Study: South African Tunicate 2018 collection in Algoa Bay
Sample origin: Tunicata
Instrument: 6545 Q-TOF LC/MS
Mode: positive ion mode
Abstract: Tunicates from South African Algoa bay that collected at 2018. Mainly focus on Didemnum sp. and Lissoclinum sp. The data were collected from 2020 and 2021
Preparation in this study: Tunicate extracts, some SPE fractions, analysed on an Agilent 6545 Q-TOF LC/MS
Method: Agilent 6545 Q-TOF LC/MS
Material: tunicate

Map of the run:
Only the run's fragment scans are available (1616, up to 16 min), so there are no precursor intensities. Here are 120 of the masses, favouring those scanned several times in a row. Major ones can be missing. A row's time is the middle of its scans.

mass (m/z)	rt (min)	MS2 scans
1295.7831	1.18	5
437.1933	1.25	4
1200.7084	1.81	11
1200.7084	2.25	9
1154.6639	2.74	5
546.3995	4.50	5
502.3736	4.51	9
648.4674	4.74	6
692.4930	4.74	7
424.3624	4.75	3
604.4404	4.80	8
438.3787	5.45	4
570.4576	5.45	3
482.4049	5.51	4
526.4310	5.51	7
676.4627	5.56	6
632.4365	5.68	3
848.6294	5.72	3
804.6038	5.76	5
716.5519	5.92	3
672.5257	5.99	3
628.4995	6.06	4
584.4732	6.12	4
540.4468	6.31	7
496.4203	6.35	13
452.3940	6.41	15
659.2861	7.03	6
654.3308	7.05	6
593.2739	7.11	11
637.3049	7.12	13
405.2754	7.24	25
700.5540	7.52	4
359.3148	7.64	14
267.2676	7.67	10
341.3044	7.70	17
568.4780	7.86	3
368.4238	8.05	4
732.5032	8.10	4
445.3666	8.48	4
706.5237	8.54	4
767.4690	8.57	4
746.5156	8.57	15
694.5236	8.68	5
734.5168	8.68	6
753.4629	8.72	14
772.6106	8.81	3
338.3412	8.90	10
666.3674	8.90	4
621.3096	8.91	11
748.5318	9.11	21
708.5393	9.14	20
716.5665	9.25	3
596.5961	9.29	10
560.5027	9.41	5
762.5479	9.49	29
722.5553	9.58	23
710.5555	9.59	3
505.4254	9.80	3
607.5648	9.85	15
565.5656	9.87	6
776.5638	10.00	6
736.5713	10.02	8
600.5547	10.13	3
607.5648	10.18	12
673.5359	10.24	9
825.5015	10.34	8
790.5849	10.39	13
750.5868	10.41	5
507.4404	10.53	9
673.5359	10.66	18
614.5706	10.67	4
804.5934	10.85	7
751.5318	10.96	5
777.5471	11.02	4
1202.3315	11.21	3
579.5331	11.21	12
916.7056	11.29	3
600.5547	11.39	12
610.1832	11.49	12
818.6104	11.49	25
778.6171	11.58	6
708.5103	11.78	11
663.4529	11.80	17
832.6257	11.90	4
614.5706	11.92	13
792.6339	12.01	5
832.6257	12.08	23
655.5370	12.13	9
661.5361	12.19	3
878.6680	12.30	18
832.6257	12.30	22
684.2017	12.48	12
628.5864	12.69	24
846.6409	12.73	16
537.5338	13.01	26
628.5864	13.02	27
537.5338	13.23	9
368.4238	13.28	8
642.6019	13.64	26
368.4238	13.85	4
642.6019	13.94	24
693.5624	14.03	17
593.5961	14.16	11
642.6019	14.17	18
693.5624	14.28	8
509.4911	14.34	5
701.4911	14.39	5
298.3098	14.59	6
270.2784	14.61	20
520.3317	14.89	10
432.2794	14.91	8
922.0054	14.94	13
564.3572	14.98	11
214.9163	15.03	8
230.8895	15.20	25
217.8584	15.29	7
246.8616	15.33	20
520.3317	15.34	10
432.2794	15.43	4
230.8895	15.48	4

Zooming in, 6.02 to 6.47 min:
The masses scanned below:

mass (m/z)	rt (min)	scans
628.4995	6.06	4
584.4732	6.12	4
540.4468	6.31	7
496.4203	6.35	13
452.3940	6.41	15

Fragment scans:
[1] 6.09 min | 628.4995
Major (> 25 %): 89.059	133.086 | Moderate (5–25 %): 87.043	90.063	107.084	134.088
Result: Tentatively CCCCCCCCCCCCCCOCCOCCOCCOCCOCCOCCOCCOCCOCCO or a related isomer (C32H66O10, [M+NH4]+). Class: Organooxygen compounds.
Peaks: 89.059 C4H9O2+; 133.086 C6H13O3+

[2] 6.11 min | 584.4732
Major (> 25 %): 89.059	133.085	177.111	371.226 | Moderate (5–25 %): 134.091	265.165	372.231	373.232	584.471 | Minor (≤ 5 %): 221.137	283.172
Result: Tentatively CCCCCCCCCCCCCCOCCOCCOCCOCCOCCOCCOCCOCCO or a related isomer (C30H62O9, [M+NH4]+). Class: Organooxygen compounds.
Peaks: 89.059 C4H9O2+; 133.085 C6H13O3+; 221.137 C10H21O5+; 265.165 C12H25O6+; 371.226 C16H35O9+; 584.471 precursor

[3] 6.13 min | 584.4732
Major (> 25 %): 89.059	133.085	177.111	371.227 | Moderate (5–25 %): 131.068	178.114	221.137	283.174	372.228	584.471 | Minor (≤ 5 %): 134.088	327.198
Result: Ion C30H66NO9+, likely [M+NH4]+ of C30H62O9; structure open.
Possible structures for C30H62O9 [M+NH4]+ (probability): CCCCCCCCCCCCCCOCCOCCOCCOCCOCCOCCOCCOCCO: 0.43; CCCCCCCCCCCCC(C)OCCOCCOCCOCCOCCOCCOCCOCCO (in silico): 0.05; something else: 0.52
Peaks: 89.059 C4H9O2+; 177.111 C8H17O4+; 283.174 C12H27O7+; 371.227 C16H35O9+; 584.471 precursor

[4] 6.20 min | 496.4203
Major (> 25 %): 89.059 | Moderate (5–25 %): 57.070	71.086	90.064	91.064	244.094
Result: Ion C26H58NO7+, likely [M+NH4]+ of C26H54O7; structure open. A better scan would help confirm this.
Possible structures for C26H54O7 [M+NH4]+ (probability): 3,6,9,12,15,18-Hexaoxadotriacontan-1-ol, CCCCCCCCCCCCCCOCCOCCOCCOCCOCCOCCO: 0.28; CCCCCCCCCCCCC(C)OCCOCCOCCOCCOCCOCCO (in silico): 0.05; something else: 0.67
Peaks: 57.070 C4H9+; 71.086 C5H11+

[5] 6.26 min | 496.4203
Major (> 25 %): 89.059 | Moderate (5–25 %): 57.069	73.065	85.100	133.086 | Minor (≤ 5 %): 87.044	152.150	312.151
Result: Tentatively 3,6,9,12,15,18-Hexaoxadotriacontan-1-ol, CCCCCCCCCCCCCCOCCOCCOCCOCCOCCOCCO or a related isomer (C26H54O7, [M+NH4]+). Class: Organooxygen compounds.
Peaks: 57.069 C4H9+; 73.065 C4H9O+; 87.044 C4H7O2+

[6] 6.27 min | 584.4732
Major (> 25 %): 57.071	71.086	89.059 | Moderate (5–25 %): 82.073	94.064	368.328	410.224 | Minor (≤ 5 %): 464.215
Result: Tentatively CCCCCCCCCCCCCCOCCOCCOCCOCCOCCOCCOCCOCCO or a related isomer (C30H62O9, [M+NH4]+). A better scan would help confirm this.
Peaks: 71.086 C5H11+; 89.059 C4H9O2+

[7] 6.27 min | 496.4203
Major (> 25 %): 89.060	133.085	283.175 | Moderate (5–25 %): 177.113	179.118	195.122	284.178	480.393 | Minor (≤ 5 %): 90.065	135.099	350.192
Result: Ion C26H58NO7+, likely [M+NH4]+ of C26H54O7; structure open.
Peaks: 195.122 C8H19O5+; 283.175 C12H27O7+

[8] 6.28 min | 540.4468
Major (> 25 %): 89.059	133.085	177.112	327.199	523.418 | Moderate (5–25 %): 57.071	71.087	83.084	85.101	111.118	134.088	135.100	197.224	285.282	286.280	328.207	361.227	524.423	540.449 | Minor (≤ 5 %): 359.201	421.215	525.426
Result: Tentatively CCCCCCCCCCCCCCOCCOCCOCCOCCOCCOCCOCCO or a related isomer (C28H58O8, [M+NH4]+). A better scan would help confirm this.
Peaks: 57.071 C4H9+; 85.101 C6H13+; 523.418 C28H59O8+; 540.449 precursor

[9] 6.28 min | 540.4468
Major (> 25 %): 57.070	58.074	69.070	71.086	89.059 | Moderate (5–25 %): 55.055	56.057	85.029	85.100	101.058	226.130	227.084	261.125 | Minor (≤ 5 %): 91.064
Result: [M+NH4]+ of C28H58O8; probably CCCCCCCCCCCCCCOCCOCCOCCOCCOCCOCCOCCO or a near isomer.
Peaks: 55.055 C4H7+; 57.070 C4H9+; 69.070 C5H9+; 71.086 C5H11+; 85.029 C4H5O2+

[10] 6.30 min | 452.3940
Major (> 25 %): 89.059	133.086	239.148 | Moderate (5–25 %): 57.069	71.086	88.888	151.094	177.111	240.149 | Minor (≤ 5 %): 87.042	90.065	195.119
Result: [M+NH4]+ of C24H50O6; probably CCCCCCCCCCCCCCOCCOCCOCCOCCOCCO or a near isomer. Class: Organooxygen compounds.
Peaks: 71.086 C5H11+; 239.148 C10H23O6+

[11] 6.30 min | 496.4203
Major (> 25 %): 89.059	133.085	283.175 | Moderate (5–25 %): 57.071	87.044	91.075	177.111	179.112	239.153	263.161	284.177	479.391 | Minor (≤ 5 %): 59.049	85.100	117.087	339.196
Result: Ion C26H58NO7+, likely [M+NH4]+ of C26H54O7; structure open.
Peaks: 57.071 C4H9+; 59.049 C3H7O+; 87.044 C4H7O2+; 91.075 C4H11O2+; 283.175 C12H27O7+; 479.391 C26H55O7+

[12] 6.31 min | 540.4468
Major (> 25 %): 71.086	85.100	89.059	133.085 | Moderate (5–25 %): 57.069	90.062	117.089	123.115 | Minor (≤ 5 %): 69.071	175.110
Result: Tentatively CCCCCCCCCCCCCCOCCOCCOCCOCCOCCOCCOCCO or a related isomer (C28H58O8, [M+NH4]+). Class: Organooxygen compounds.
Peaks: 57.069 C4H9+; 69.071 C5H9+; 71.086 C5H11+; 85.100 C6H13+

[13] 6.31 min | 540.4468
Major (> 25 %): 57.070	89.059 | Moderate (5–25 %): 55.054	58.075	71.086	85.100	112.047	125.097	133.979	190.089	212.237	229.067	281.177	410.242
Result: [M+NH4]+ of C28H58O8; probably CCCCCCCCCCCCCCOCCOCCOCCOCCOCCOCCOCCO or a near isomer.
Peaks: 55.054 C4H7+; 57.070 C4H9+; 71.086 C5H11+; 125.097 C8H13O+; 212.237 C14H30N+

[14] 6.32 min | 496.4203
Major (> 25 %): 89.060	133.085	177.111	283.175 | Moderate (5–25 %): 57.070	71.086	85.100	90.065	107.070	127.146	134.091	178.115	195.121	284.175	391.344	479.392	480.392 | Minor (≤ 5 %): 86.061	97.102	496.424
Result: Ion C26H58NO7+, likely [M+NH4]+ of C26H54O7; structure open.
Peaks: 57.070 C4H9+; 71.086 C5H11+; 97.102 C7H13+; 107.070 C4H11O3+; 283.175 C12H27O7+; 479.392 C26H55O7+; 496.424 precursor

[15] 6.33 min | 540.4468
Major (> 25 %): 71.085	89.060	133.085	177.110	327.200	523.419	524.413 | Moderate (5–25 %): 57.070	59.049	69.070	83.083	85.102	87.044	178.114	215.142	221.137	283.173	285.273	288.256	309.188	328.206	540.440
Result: Tentative composition C28H62NO8+. Class: Organooxygen compounds.
Peaks: 57.070 C4H9+; 59.049 C3H7O+; 69.070 C5H9+; 71.085 C5H11+; 85.102 C6H13+; 87.044 C4H7O2+; 327.200 C14H31O8+; 523.419 C28H59O8+; 524.413 C27H58NO8+

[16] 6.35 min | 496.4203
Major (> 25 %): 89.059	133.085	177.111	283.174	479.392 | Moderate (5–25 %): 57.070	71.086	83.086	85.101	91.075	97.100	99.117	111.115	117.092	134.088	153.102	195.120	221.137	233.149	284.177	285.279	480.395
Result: Tentative composition C26H58NO7+.
Possible structures for C26H54O7 [M+NH4]+ (probability): 3,6,9,12,15,18-Hexaoxadotriacontan-1-ol, CCCCCCCCCCCCCCOCCOCCOCCOCCOCCOCCO: 0.14; CCCCCCCCCCCCC(C)OCCOCCOCCOCCOCCOCCO (in silico): 0.12; something else: 0.74
Peaks: 57.070 C4H9+; 71.086 C5H11+; 83.086 C6H11+; 85.101 C6H13+; 91.075 C4H11O2+; 97.100 C7H13+; 99.117 C7H15+; 117.092 C6H13O2+; 283.174 C12H27O7+; 479.392 C26H55O7+

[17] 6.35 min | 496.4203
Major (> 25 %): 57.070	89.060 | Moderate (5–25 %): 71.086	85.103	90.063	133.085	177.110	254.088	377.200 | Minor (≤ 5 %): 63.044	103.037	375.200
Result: Tentatively 3,6,9,12,15,18-Hexaoxadotriacontan-1-ol, CCCCCCCCCCCCCCOCCOCCOCCOCCOCCOCCO or a related isomer (C26H54O7, [M+NH4]+). Class: Organooxygen compounds. A better scan would help confirm this.
Possible structures for C26H54O7 [M+NH4]+ (probability): 3,6,9,12,15,18-Hexaoxadotriacontan-1-ol, CCCCCCCCCCCCCCOCCOCCOCCOCCOCCOCCO: 0.28; CCCCCCCCCCCCOCCOCCOCCOCCOCCOCCOCC: 0.07; something else: 0.65
Peaks: 57.070 C4H9+; 63.044 C2H7O2+; 71.086 C5H11+

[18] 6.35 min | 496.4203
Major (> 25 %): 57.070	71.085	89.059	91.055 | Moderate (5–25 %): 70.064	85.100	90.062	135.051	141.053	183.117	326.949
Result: Ion C26H58NO7+, likely [M+NH4]+ of C26H54O7; structure open.
Possible structures for C26H54O7 [M+NH4]+ (probability): 3,6,9,12,15,18-Hexaoxadotriacontan-1-ol, CCCCCCCCCCCCCCOCCOCCOCCOCCOCCOCCO: 0.38; CCCCCCCCCCOCCOCCOCCOCCOCCOCCOCCCC: 0.04; something else: 0.58
Peaks: 57.070 C4H9+; 71.085 C5H11+; 91.055 C7H7+; 183.117 C14H15+

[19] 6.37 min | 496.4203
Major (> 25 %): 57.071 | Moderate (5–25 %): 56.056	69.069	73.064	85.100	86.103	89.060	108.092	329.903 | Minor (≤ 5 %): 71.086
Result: Tentatively 3,6,9,12,15,18-Hexaoxadotriacontan-1-ol, CCCCCCCCCCCCCCOCCOCCOCCOCCOCCOCCO or a related isomer (C26H54O7, [M+NH4]+). Class: Organooxygen compounds.
Possible structures for C26H54O7 [M+NH4]+ (probability): 3,6,9,12,15,18-Hexaoxadotriacontan-1-ol, CCCCCCCCCCCCCCOCCOCCOCCOCCOCCOCCO: 0.39; CCCCCCCCCCCCOCCOCCOCCOCCOCCOCCOCC: 0.09; something else: 0.52
Peaks: 57.071 C4H9+; 69.069 C5H9+; 71.086 C5H11+; 73.064 C4H9O+; 85.100 C6H13+

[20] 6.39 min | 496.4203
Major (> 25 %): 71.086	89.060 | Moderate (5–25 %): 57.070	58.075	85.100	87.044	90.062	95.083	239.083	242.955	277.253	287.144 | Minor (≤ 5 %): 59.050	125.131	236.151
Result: Ion C26H58NO7+, likely [M+NH4]+ of C26H54O7; structure open.
Possible structures for C26H54O7 [M+NH4]+ (probability): 3,6,9,12,15,18-Hexaoxadotriacontan-1-ol, CCCCCCCCCCCCCCOCCOCCOCCOCCOCCOCCO: 0.46; CCCCCCCCCCOCCOCCOCCOCCOCCOCCOCCCC: 0.04; something else: 0.50
Peaks: 57.070 C4H9+; 59.050 C3H7O+; 71.086 C5H11+; 87.044 C4H7O2+

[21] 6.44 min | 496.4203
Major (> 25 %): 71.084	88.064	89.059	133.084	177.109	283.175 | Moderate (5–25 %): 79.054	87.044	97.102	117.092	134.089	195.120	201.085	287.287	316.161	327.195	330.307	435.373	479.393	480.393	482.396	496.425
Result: Ion C26H58NO7+, likely [M+NH4]+ of C26H54O7; structure open.

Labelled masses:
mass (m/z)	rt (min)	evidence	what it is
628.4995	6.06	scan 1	tentatively CCCCCCCCCCCCCCOCCOCCOCCOCCOCCOCCOCCOCCOCCO or an isomer, C32H66O10 [M+NH4]+, usually a lab contaminant
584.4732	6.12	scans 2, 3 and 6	tentatively CCCCCCCCCCCCCCOCCOCCOCCOCCOCCOCCOCCOCCO or an isomer, C30H62O9 [M+NH4]+, usually a lab contaminant
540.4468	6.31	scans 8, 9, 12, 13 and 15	likely CCCCCCCCCCCCCCOCCOCCOCCOCCOCCOCCOCCO or an isomer, C28H58O8 [M+NH4]+, usually a lab contaminant
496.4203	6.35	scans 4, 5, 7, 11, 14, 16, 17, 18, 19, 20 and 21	tentatively 3,6,9,12,15,18-Hexaoxadotriacontan-1-ol or an isomer, C26H54O7 [M+NH4]+, usually a lab contaminant
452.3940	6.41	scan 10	likely CCCCCCCCCCCCCCOCCOCCOCCOCCOCCO or an isomer, C24H50O6 [M+NH4]+, usually a lab contaminant